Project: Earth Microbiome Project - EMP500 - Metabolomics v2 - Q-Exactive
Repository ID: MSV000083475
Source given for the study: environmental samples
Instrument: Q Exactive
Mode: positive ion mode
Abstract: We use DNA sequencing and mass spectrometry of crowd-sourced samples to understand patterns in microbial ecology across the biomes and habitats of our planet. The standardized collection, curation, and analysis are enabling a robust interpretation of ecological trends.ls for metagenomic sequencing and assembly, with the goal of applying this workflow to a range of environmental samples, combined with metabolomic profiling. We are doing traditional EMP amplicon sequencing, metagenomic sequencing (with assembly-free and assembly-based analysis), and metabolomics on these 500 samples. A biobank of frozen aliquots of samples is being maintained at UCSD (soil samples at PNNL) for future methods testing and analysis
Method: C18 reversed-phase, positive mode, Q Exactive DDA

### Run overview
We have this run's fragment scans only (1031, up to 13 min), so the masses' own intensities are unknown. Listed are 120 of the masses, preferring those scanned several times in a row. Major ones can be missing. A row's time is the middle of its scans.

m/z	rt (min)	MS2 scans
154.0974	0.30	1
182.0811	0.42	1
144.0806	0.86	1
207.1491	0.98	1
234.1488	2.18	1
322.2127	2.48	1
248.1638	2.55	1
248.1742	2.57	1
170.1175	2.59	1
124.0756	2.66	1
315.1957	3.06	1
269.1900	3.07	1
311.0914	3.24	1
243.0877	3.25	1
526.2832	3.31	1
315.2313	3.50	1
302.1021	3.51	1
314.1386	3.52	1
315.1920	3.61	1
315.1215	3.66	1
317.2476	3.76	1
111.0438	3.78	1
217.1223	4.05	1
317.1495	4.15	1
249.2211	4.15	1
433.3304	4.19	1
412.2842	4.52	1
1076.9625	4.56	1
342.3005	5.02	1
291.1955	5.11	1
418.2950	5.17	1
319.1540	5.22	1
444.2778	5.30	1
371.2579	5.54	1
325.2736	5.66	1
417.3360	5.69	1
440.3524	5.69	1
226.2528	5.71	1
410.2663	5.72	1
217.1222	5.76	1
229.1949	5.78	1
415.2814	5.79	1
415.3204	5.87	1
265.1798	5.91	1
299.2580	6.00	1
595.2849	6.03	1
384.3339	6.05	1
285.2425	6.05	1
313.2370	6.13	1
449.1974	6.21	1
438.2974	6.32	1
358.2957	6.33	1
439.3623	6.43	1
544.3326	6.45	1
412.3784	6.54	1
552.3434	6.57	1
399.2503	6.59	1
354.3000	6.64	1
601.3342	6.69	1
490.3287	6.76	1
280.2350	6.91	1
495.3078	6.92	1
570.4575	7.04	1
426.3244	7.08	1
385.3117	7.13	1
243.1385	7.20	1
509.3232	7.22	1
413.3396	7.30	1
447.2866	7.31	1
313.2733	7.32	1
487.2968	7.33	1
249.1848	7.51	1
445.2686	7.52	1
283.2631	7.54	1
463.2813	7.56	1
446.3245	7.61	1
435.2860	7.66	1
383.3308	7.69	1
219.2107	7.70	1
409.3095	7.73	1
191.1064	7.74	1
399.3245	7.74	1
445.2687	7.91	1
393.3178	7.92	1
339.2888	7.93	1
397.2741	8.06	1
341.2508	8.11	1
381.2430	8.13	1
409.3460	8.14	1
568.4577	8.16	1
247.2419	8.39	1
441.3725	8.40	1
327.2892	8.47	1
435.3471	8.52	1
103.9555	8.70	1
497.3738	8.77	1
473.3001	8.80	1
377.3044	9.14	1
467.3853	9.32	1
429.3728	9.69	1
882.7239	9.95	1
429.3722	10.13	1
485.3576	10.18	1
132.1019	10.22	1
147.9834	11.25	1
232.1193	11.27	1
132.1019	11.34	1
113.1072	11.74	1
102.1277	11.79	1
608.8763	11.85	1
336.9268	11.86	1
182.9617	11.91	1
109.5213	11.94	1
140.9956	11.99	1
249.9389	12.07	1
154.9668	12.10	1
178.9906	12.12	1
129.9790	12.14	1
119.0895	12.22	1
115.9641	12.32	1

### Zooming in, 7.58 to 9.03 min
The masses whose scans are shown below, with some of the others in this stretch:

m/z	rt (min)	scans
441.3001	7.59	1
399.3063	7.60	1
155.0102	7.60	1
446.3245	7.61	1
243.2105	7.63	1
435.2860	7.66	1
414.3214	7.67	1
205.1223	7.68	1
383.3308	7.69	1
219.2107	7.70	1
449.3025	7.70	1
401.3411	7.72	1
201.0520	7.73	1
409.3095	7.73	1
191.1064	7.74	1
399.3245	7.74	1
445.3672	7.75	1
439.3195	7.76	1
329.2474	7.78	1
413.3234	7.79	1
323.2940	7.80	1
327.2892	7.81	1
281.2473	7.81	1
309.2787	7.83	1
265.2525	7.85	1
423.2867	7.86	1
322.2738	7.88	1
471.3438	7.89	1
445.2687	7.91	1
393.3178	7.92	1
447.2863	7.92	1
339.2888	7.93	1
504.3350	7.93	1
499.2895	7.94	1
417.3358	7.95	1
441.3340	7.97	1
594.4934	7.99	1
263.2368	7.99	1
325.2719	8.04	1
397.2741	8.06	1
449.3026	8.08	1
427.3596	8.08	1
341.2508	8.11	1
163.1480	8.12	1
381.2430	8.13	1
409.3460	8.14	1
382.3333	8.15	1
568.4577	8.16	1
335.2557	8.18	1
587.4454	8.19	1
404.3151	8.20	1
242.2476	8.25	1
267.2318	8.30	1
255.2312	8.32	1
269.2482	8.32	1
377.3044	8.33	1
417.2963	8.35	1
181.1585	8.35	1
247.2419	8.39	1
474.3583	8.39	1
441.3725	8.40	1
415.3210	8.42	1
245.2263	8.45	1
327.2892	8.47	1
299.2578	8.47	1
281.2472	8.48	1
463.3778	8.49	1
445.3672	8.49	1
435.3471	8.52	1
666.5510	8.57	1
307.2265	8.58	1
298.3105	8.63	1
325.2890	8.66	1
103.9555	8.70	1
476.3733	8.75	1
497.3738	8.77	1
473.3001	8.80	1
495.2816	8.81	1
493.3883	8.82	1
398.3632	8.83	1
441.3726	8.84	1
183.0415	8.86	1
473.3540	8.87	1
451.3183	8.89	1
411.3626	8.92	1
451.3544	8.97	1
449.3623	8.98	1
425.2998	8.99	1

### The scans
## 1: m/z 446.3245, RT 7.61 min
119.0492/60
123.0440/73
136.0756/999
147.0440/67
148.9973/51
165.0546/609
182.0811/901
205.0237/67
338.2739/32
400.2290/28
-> Ion formula C27H44NO4+; adduct and structure open. Estimated probability 1.00. Class: Carboxylic acids and derivatives.
Peak assignments: 182.0811: C9H12NO3+; 165.0546: C9H9O3+; 147.0440: C9H7O2+; 136.0756: C8H10NO+; 123.0440: C7H7O2+; 119.0492: C8H7O+

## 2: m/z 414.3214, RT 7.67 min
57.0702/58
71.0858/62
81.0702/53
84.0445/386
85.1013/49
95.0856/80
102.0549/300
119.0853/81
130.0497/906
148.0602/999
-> Level 2: Glu-C18:0 | C23H43NO5 | [M+H]+ | CCCCCCCCCCCCCCCCCC(=O)NC(CCC(=O)O)C(=O)O Branching and double-bond position are not determined by this spectrum.
Peak assignments: 148.0602: C5H10NO4+; 130.0497: C5H8NO3+; 119.0853: C9H11+; 102.0549: C4H8NO2+; 95.0856: C7H11+; 85.1013: C6H13+; 84.0445: C4H6NO+; 81.0702: C6H9+

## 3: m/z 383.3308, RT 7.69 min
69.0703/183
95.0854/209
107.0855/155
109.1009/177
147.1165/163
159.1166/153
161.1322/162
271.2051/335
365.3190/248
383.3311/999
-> Ion formula C27H43O+; adduct and structure open. Estimated probability 0.99. Class: Steroids and steroid derivatives.
Peak assignments: 383.3311: precursor; 365.3190: C27H41+ (H2O lost); 271.2051: C19H27O+; 161.1322: C12H17+; 159.1166: C12H15+; 147.1165: C11H15+; 109.1009: C8H13+; 107.0855: C8H11+; 95.0854: C7H11+; 69.0703: C5H9+

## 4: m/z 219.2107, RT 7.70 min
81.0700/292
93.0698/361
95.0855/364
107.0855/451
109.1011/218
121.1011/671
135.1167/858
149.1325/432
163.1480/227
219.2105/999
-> Ion formula C16H27+; adduct and structure open. Estimated probability 1.00.
Peak assignments: 219.2105: precursor; 163.1480: C12H19+ (C4H8 lost); 149.1325: C11H17+ (C5H10 lost); 135.1167: C10H15+ (C6H12 lost); 121.1011: C9H13+ (C7H14 lost); 109.1011: C8H13+; 107.0855: C8H11+; 95.0855: C7H11+; 93.0698: C7H9+; 81.0700: C6H9+

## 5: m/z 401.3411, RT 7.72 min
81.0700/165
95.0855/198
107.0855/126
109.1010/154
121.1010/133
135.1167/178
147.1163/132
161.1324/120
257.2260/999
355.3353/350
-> Ion formula C27H45O2+; adduct and structure open. Estimated probability 0.99. Class: Steroids and steroid derivatives.
Peak assignments: 355.3353: C26H43+ (CH2O2 lost); 257.2260: C19H29+; 161.1324: C12H17+; 147.1163: C11H15+; 135.1167: C10H15+; 121.1010: C9H13+; 109.1010: C8H13+; 107.0855: C8H11+; 95.0855: C7H11+; 81.0700: C6H9+

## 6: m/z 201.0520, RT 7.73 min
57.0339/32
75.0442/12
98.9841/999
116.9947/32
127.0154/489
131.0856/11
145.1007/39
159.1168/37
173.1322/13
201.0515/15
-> Ion C5H14O6P+, likely [M+H]+ of C5H13O6P; structure open. Estimated probability 0.99.
Peak assignments: 201.0515: precursor; 127.0154: C2H8O4P+ (C3H6O2 lost); 98.9841: H4O4P+
Candidates for C5H13O6P [M+H]+, with the chance of each: 2,3-dihydroxypropyl ethyl hydrogen phosphate, CCOP(=O)(O)OCC(O)CO 0.39; 1,3-dihydroxypropan-2-yl ethyl hydrogen phosphate, CCOP(=O)(O)OC(CO)CO 0.19; something else 0.42

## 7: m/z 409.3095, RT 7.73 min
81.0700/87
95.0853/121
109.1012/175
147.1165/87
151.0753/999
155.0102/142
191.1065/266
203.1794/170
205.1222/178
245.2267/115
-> Ion formula C28H41O2+; adduct and structure open. Estimated probability 0.99.
Peak assignments: 245.2267: C18H29+; 205.1222: C13H17O2+; 203.1794: C15H23+; 191.1065: C12H15O2+; 151.0753: C9H11O2+; 147.1165: C11H15+; 109.1012: C8H13+; 95.0853: C7H11+; 81.0700: C6H9+
Candidates for C28H42O3 [M+H-H2O]+, with the chance of each: 13'-Hydroxy-gamma-tocotrienol, CC(=CCCC(C)=CCCC(C)=CCCC1(C)CCc2cc(O)c(C)c(C)c2O1)CO 0.12; something else 0.88

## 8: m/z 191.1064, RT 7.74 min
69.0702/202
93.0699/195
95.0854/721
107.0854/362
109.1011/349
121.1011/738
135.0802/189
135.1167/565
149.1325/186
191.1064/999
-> Ion formula C12H15O2+; adduct and structure open. Estimated probability 1.00.
Peak assignments: 191.1064: precursor; 135.1167: C10H15+ (C2O2 lost); 135.0802: C9H11O+ (C3H4O lost); 121.1011: C9H13+ (C3H2O2 lost); 109.1011: C8H13+ (C4H2O2 lost); 107.0854: C8H11+ (C4H4O2 lost); 95.0854: C7H11+ (C5H4O2 lost); 93.0699: C7H9+ (C5H6O2 lost); 69.0702: C5H9+

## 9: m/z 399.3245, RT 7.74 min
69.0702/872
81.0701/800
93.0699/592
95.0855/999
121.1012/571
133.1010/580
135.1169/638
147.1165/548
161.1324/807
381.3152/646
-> Ion formula C27H43O2+; adduct and structure open. Estimated probability 0.98.
Peak assignments: 381.3152: C27H41O+ (H2O lost); 161.1324: C12H17+; 147.1165: C11H15+; 135.1169: C10H15+; 133.1010: C10H13+; 121.1012: C9H13+; 95.0855: C7H11+; 93.0699: C7H9+; 81.0701: C6H9+; 69.0702: C5H9+

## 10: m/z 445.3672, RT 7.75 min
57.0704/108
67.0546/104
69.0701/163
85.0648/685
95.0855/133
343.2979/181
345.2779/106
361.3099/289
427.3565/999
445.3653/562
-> Ion formula C29H49O3+; adduct and structure open. Estimated probability 0.98.
Peak assignments: 445.3653: precursor; 427.3565: C29H47O2+ (H2O lost); 361.3099: C24H41O2+ (C5H8O lost); 345.2779: C23H37O2+; 95.0855: C7H11+; 85.0648: C5H9O+; 69.0701: C5H9+; 67.0546: C5H7+; 57.0704: C4H9+

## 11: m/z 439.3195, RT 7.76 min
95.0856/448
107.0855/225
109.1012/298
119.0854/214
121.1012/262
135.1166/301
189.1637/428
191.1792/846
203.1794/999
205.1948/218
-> Ion formula C29H43O3+; adduct and structure open. Estimated probability 0.99.
Peak assignments: 205.1948: C15H25+; 203.1794: C15H23+; 191.1792: C14H23+; 189.1637: C14H21+; 135.1166: C10H15+; 121.1012: C9H13+; 119.0854: C9H11+; 109.1012: C8H13+; 107.0855: C8H11+; 95.0856: C7H11+

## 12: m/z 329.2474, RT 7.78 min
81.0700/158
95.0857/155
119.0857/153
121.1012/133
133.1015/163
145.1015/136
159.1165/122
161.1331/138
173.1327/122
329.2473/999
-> Ion formula C22H33O2+; adduct and structure open. Estimated probability 1.00.
Peak assignments: 329.2473: precursor; 173.1327: C13H17+; 161.1331: C12H17+; 159.1165: C12H15+; 145.1015: C11H13+; 133.1015: C10H13+; 121.1012: C9H13+; 119.0857: C9H11+; 95.0857: C7H11+; 81.0700: C6H9+

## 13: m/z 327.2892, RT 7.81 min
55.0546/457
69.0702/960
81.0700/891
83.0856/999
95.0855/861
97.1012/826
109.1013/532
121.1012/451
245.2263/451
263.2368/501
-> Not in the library, but it fragments like FA 18:2 ethyl ester offset by +18.0106 = +H2O. That gives C20H39O3+. Likely change: water added: a hydrated form, or a less dehydrated ion of the same compound. The scaffold is a hypothesis.
Peak assignments: 263.2368: C18H31O+; 245.2263: C18H29+; 121.1012: C9H13+; 109.1013: C8H13+; 97.1012: C7H13+; 95.0855: C7H11+; 83.0856: C6H11+; 81.0700: C6H9+

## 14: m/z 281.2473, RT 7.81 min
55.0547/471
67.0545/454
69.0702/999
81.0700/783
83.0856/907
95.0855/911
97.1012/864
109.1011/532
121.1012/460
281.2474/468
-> Ion formula C18H33O2+; adduct and structure open. Estimated probability 1.00. Class: Fatty Acyls.
Peak assignments: 281.2474: precursor; 121.1012: C9H13+; 109.1011: C8H13+; 97.1012: C7H13+; 95.0855: C7H11+; 83.0856: C6H11+; 81.0700: C6H9+; 69.0702: C5H9+; 67.0545: C5H7+; 55.0547: C4H7+

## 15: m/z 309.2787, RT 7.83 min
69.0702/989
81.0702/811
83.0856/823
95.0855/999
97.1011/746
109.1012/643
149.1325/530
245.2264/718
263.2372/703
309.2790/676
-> Ion C20H37O2+, likely [M+H]+ of C20H36O2; structure open. Estimated probability 0.70.
Peak assignments: 309.2790: precursor; 263.2372: C18H31O+ (C2H6O lost); 245.2264: C18H29+; 149.1325: C11H17+; 109.1012: C8H13+; 97.1011: C7H13+; 95.0855: C7H11+; 83.0856: C6H11+; 81.0702: C6H9+; 69.0702: C5H9+

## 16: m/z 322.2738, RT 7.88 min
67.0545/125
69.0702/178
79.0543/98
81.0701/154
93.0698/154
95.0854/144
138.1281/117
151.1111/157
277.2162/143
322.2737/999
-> Ion formula C20H36NO2+; adduct and structure open. Estimated probability 1.00.
Peak assignments: 322.2737: precursor; 277.2162: C18H29O2+ (C2H7N lost); 151.1111: C10H15O+; 138.1281: C9H16N+; 95.0854: C7H11+; 93.0698: C7H9+; 81.0701: C6H9+; 79.0543: C6H7+; 69.0702: C5H9+; 67.0545: C5H7+

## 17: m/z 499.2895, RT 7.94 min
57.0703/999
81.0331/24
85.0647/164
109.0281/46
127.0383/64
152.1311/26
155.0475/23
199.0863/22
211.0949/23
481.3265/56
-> Ion formula C26H43O9+; adduct and structure open. Estimated probability 0.90. Class: Carboxylic acids and derivatives.
Peak assignments: 127.0383: C6H7O3+; 109.0281: C6H5O2+; 85.0647: C5H9O+; 57.0703: C4H9+
Candidates, with the chance of each: CC(C)(C)C(=O)OCC(O)C1OC(OC(=O)C(C)(C)C)C(OC(=O)C(C)(C)C)C1OC(=O)C(C)(C)C as [M+H-H2O]+ 0.18; CCC(C)C(=O)OCC1OC(O)C(OC(=O)C(C)CC)C(OC(=O)C(C)CC)C1OC(=O)C(C)CC as [M+H-H2O]+ 0.10; CC(C)(C)C(=O)OCC1OC(O)C(OC(=O)C(C)(C)C)C(OC(=O)C(C)(C)C)C1OC(=O)C(C)(C)C as [M+H-H2O]+ 0.10; CC(C)(C)C(=O)OCC1OC=C(OC(=O)C(C)(C)C)C(OC(=O)C(C)(C)C)C1OC(=O)C(C)(C)C as [M+H]+ 0.09; CC(C)(C)C(=O)OCC(O)C(OC(=O)C(C)(C)C)C(OC(=O)C(C)(C)C)C(C=O)OC(=O)C(C)(C)C as [M+H-H2O]+ 0.05; something else 0.48

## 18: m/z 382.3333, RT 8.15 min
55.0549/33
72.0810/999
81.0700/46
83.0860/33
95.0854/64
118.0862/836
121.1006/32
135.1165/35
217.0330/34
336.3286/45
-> Probably FA 18:1 amide of valine, C23H43NO3, as [M+H]+. Estimated probability 0.86.
Peak assignments: 118.0862: C5H12NO2+; 95.0854: C7H11+; 81.0700: C6H9+; 72.0810: C4H10N+

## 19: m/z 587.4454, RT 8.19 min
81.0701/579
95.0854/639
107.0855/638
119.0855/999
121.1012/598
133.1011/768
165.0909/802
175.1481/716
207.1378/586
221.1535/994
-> Ion formula probably C40H59O3+. This ion alone may not settle the call. Estimated probability 0.70.
Peak assignments: 221.1535: C14H21O2+; 207.1378: C13H19O2+; 175.1481: C13H19+; 165.0909: C10H13O2+; 133.1011: C10H13+; 121.1012: C9H13+; 119.0855: C9H11+; 107.0855: C8H11+; 95.0854: C7H11+; 81.0701: C6H9+

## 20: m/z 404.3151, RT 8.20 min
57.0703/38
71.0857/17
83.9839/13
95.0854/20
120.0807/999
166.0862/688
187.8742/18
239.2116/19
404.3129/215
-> Appears at about the same time as scan 18, and together they fit one molecule, C23H43NO3, as [M+H]+ there and [M+Na]+ here. Without that clue: Neutral formula C25H41NO3 ([M+H]+); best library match Phe-C16:0, SMILES c1ccc(CC(NC(=O)CCCCCCCCCCCCCCC)C(=O)O)cc1. Alternative with the same formula: FA 16:0 amide of phenylalanine.
Peak assignments: 404.3129: precursor; 166.0862: C9H12NO2+; 120.0807: C8H10N+; 95.0854: C7H11+; 71.0857: C5H11+; 57.0703: C4H9+

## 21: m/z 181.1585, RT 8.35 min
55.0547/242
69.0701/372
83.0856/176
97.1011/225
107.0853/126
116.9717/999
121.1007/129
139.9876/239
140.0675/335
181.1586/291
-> Ion formula C12H21O+; adduct and structure open.

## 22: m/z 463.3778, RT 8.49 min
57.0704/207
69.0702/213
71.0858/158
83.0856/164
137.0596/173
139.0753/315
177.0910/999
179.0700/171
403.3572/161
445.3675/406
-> Ion formula C29H51O4+; adduct and structure open. Estimated probability 0.99.
Peak assignments: 445.3675: C29H49O3+ (H2O lost); 403.3572: C27H47O2+ (C2H4O2 lost); 179.0700: C10H11O3+; 177.0910: C11H13O2+; 139.0753: C8H11O2+; 137.0596: C8H9O2+; 83.0856: C6H11+; 71.0858: C5H11+; 69.0702: C5H9+; 57.0704: C4H9+

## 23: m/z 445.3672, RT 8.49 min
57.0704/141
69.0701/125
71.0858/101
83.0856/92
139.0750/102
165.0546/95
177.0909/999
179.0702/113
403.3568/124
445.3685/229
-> Ion formula C29H49O3+; adduct and structure open. Estimated probability 1.00.
Peak assignments: 445.3685: precursor; 403.3568: C27H47O2+ (C2H2O lost); 179.0702: C10H11O3+; 177.0909: C11H13O2+; 165.0546: C9H9O3+; 139.0750: C8H11O2+; 83.0856: C6H11+; 71.0858: C5H11+; 69.0701: C5H9+; 57.0704: C4H9+

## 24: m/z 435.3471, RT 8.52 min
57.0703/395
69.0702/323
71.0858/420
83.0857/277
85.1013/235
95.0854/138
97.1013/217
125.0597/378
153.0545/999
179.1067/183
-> Ion formula C27H47O4+; adduct and structure open. Estimated probability 0.98.
Peak assignments: 179.1067: C11H15O2+; 153.0545: C8H9O3+; 125.0597: C7H9O2+; 97.1013: C7H13+; 95.0854: C7H11+; 85.1013: C6H13+; 83.0857: C6H11+; 71.0858: C5H11+; 69.0702: C5H9+; 57.0703: C4H9+

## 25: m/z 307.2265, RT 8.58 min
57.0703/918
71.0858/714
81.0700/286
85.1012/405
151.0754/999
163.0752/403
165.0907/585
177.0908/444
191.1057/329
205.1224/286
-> Ion formula probably C19H31O3+. Estimated probability 0.79.
Peak assignments: 205.1224: C13H17O2+; 191.1057: C12H15O2+; 177.0908: C11H13O2+; 165.0907: C10H13O2+; 163.0752: C10H11O2+; 151.0754: C9H11O2+; 85.1012: C6H13+; 81.0700: C6H9+; 71.0858: C5H11+; 57.0703: C4H9+

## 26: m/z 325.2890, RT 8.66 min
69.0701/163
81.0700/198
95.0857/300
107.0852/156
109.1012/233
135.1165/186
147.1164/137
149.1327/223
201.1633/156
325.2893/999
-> Ion formula C24H37+; adduct and structure open. Estimated probability 0.94.
Peak assignments: 325.2893: precursor; 201.1633: C15H21+; 149.1327: C11H17+; 147.1164: C11H15+; 135.1165: C10H15+; 109.1012: C8H13+; 107.0852: C8H11+; 95.0857: C7H11+; 81.0700: C6H9+; 69.0701: C5H9+

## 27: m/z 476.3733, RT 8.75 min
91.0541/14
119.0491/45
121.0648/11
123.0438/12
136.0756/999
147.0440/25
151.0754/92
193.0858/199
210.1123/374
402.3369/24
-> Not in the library, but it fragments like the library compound (CCCCCCCCCCCCCCCCCC(=O)NC(Cc1ccc(O)cc1)C(=O)O) offset by +28.0313 = +C2H4. So [M+H]+ of C29H49NO4. Likely change: C2H4 more (chain two carbons longer, or two methyls).
Peak assignments: 402.3369: C26H44NO2+ (C3H6O2 lost); 210.1123: C11H16NO3+; 193.0858: C11H13O3+; 151.0754: C9H11O2+; 147.0440: C9H7O2+; 136.0756: C8H10NO+; 123.0438: C7H7O2+; 121.0648: C8H9O+; 119.0491: C8H7O+; 91.0541: C7H7+

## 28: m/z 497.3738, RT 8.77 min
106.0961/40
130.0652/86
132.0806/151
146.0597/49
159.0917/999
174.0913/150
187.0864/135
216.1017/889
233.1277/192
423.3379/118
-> [M+H]+ of C31H48N2O3; a weak lead is CCCCCCCCC=CCCCCCCCC(=O)NC(Cc1c[nH]c2ccccc12)C(=O)OCC or something close to it. Estimated probability 0.53. Class: Carboxylic acids and derivatives.
Peak assignments: 423.3379: C28H43N2O+ (C3H6O2 lost); 233.1277: C13H17N2O2+; 216.1017: C13H14NO2+; 187.0864: C11H11N2O+; 174.0913: C11H12NO+; 159.0917: C10H11N2+; 146.0597: C9H8NO+; 132.0806: C9H10N+; 130.0652: C9H8N+
Candidates for C31H48N2O3 [M+H]+, with the chance of each: CCCCCCCCC=CCCCCCCCC(=O)NC(Cc1c[nH]c2ccccc12)C(=O)OCC 0.42; something else 0.58

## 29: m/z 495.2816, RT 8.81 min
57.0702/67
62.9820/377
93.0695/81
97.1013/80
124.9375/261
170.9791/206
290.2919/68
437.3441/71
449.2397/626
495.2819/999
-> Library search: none. No formula scored well. Losses from the precursor: C2H6O to 449.2397. By mass alone: 97.1013 C7H13+, 93.0695 C7H9+, 57.0702 C4H9+.

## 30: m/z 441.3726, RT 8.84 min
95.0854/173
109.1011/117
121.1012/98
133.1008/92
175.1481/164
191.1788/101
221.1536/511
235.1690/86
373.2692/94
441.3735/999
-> Ion C30H49O2+, likely [M+H]+ of C30H48O2; structure open. Estimated probability 0.88. Class: Prenol lipids.
Peak assignments: 441.3735: precursor; 235.1690: C15H23O2+; 221.1536: C14H21O2+; 191.1788: C14H23+; 175.1481: C13H19+; 133.1008: C10H13+; 121.1012: C9H13+; 109.1011: C8H13+; 95.0854: C7H11+
Candidates for C30H48O2 [M+H]+, with the chance of each: 11-oxo-beta-amyrin, CC1(C)CCC2(C)CCC3(C)C(=CC(=O)C4C5(C)CCC(O)C(C)(C)C5CCC43C)C2C1 0.11; 11-oxo-alpha-amyrin, CC1CCC2(C)CCC3(C)C(=CC(=O)C4C5(C)CCC(O)C(C)(C)C5CCC43C)C2C1C 0.03; something else 0.86

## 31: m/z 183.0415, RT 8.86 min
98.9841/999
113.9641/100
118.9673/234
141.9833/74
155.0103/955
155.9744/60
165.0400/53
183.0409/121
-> Ion C5H12O5P+, likely [M+H]+ of C5H11O5P; structure open. Estimated probability 0.83.
Peak assignments: 183.0409: precursor; 155.0103: C3H8O5P+ (C2H4 lost); 98.9841: H4O4P+ (C5H8O lost)
Candidates for C5H11O5P [M+H]+, with the chance of each: ethyl oxiran-2-ylmethyl hydrogen phosphate, CCOP(=O)(O)OCC1CO1 0.18; CCOP1(=O)OCC(CO)O1 (in silico) 0.09; CCOP1(=O)OCC(O)CO1 (in silico) 0.03; something else 0.70

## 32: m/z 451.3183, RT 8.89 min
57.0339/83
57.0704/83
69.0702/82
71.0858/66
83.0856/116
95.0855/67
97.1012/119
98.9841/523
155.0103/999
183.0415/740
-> Probably LPA O-20:1, C23H47O6P, as [M+H]+. Estimated probability 0.74.
Peak assignments: 183.0415: C5H12O5P+; 155.0103: C3H8O5P+; 98.9841: H4O4P+; 97.1012: C7H13+; 95.0855: C7H11+; 83.0856: C6H11+; 71.0858: C5H11+; 69.0702: C5H9+; 57.0704: C4H9+; 57.0339: C3H5O+

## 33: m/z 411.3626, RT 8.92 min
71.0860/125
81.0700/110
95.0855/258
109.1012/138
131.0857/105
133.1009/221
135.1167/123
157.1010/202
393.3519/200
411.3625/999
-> Ion formula C29H47O+; adduct and structure open. Estimated probability 0.99.
Peak assignments: 411.3625: precursor; 393.3519: C29H45+ (H2O lost); 157.1010: C12H13+; 135.1167: C10H15+; 133.1009: C10H13+; 131.0857: C10H11+; 109.1012: C8H13+; 95.0855: C7H11+; 81.0700: C6H9+; 71.0860: C5H11+

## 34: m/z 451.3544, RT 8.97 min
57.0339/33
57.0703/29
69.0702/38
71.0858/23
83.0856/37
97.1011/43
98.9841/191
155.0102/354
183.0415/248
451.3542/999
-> Ion C29H48NaO2+, likely [M+Na]+ of C29H48O2; structure open. This ion alone may not settle the call. Estimated probability 0.80.
Peak assignments: 451.3542: precursor; 183.0415: C10H8NaO2+; 97.1011: C7H13+; 83.0856: C6H11+; 71.0858: C5H11+; 69.0702: C5H9+; 57.0703: C4H9+; 57.0339: C3H5O+

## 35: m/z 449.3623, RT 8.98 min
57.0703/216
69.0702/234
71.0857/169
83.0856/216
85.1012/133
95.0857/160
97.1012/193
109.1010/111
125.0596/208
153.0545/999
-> Ion formula probably C28H49O4+. Estimated probability 0.86.
Peak assignments: 153.0545: C8H9O3+; 125.0596: C7H9O2+; 109.1010: C8H13+; 97.1012: C7H13+; 95.0857: C7H11+; 85.1012: C6H13+; 83.0856: C6H11+; 71.0857: C5H11+; 69.0702: C5H9+; 57.0703: C4H9+

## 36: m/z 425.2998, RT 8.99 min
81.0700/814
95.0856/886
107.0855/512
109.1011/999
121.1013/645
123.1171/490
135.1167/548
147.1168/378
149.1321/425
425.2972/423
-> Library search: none. Formula candidates: C23H41N2O5+, score 0.22. By mass alone: 149.1321 C11H17+, 147.1168 C11H15+, 135.1167 C10H15+, 123.1171 C9H15+, 121.1013 C9H13+, 109.1011 C8H13+, 107.0855 C8H11+, 95.0856 C7H11+, 81.0700 C6H9+.

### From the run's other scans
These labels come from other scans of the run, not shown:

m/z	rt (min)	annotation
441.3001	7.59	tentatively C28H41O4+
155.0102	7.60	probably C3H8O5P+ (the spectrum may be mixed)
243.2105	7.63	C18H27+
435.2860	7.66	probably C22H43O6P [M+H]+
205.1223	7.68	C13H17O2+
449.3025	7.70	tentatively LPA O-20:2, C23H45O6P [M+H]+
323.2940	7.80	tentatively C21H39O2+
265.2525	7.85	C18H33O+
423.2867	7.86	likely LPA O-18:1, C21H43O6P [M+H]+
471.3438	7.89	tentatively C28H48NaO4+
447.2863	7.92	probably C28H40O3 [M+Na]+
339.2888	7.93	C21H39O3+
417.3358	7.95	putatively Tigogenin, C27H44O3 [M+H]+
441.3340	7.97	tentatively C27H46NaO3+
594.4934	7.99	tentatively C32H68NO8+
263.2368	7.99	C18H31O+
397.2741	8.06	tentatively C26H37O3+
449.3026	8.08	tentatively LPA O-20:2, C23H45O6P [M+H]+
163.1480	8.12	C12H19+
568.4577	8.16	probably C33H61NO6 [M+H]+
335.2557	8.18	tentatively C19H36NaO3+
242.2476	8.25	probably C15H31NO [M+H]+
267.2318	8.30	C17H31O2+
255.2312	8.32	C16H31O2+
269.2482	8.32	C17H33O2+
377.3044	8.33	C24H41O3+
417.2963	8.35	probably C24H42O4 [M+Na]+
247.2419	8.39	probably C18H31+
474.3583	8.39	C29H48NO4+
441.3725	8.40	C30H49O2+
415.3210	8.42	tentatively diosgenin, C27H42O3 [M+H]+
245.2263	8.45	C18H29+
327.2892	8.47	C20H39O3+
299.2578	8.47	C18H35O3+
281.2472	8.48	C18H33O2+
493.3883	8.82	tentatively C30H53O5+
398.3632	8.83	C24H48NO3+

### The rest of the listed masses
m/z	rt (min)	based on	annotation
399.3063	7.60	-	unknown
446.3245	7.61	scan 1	C27H44NO4+
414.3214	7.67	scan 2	putatively Glu-C18:0 or an isomer, C23H43NO5 [M+H]+
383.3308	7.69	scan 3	C27H43O+
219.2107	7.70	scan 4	C16H27+
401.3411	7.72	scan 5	C27H45O2+
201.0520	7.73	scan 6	probably C5H13O6P [M+H]+
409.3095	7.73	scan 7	C28H41O2+
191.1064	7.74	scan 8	C12H15O2+
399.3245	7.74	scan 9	C27H43O2+
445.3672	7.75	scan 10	C29H49O3+
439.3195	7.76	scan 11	C29H43O3+
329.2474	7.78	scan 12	C22H33O2+
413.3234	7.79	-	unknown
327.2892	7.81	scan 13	C20H39O3+
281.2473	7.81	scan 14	C18H33O2+
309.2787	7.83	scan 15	probably C20H36O2 [M+H]+
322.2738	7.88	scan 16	C20H36NO2+
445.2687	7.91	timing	probably [M+Na]+ of the molecule that gives 423.2867 (likely LPA O-18:1)
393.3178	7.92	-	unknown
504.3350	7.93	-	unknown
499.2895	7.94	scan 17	C26H43O9+
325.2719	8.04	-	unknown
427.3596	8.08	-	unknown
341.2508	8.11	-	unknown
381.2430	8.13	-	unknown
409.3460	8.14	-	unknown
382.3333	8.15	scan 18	likely FA 18:1 amide of valine, C23H43NO3 [M+H]+
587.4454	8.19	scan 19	tentatively C40H59O3+
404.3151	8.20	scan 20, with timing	putatively Phe-C16:0 or an isomer, C25H41NO3 [M+H]+, though it may just be [M+Na]+ of the molecule that gives 382.3333 (likely FA 18:1 amide of valine)
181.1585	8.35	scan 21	probably C12H21O+
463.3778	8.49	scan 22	C29H51O4+
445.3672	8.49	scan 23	C29H49O3+
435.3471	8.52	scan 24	C27H47O4+
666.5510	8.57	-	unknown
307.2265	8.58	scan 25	tentatively C19H31O3+
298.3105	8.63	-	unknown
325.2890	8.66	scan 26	C24H37+
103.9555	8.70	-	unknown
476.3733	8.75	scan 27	probably C29H49NO4 [M+H]+
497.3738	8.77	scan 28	tentatively CCCCCCCCC=CCCCCCCCC(=O)NC(Cc1c[nH]c2ccccc12)C(=O)OCC or an isomer, C31H48N2O3 [M+H]+
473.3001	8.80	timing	probably [M+Na]+ of the molecule that gives 451.3183 (likely LPA O-20:1)
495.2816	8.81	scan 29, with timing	probably [M+2Na-H]+ of the molecule that gives 451.3183 (likely LPA O-20:1)
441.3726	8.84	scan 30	probably C30H48O2 [M+H]+
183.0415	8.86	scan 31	probably C5H11O5P [M+H]+
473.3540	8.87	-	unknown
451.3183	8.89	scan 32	likely LPA O-20:1, C23H47O6P [M+H]+
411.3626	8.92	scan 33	C29H47O+
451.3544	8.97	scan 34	probably C29H48O2 [M+Na]+
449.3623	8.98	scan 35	tentatively C28H49O4+
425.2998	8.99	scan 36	unknown

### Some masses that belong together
- At 7.86 min, 2 masses probably come from one molecule, likely LPA O-18:1 (C21H43O6P): 423.2867 [M+H]+ and 445.2687 [M+Na]+.
- At 8.89 min, 3 masses probably come from one molecule, likely LPA O-20:1 (C23H47O6P): 451.3183 [M+H]+, 473.3001 [M+Na]+ and 495.2816 [M+2Na-H]+.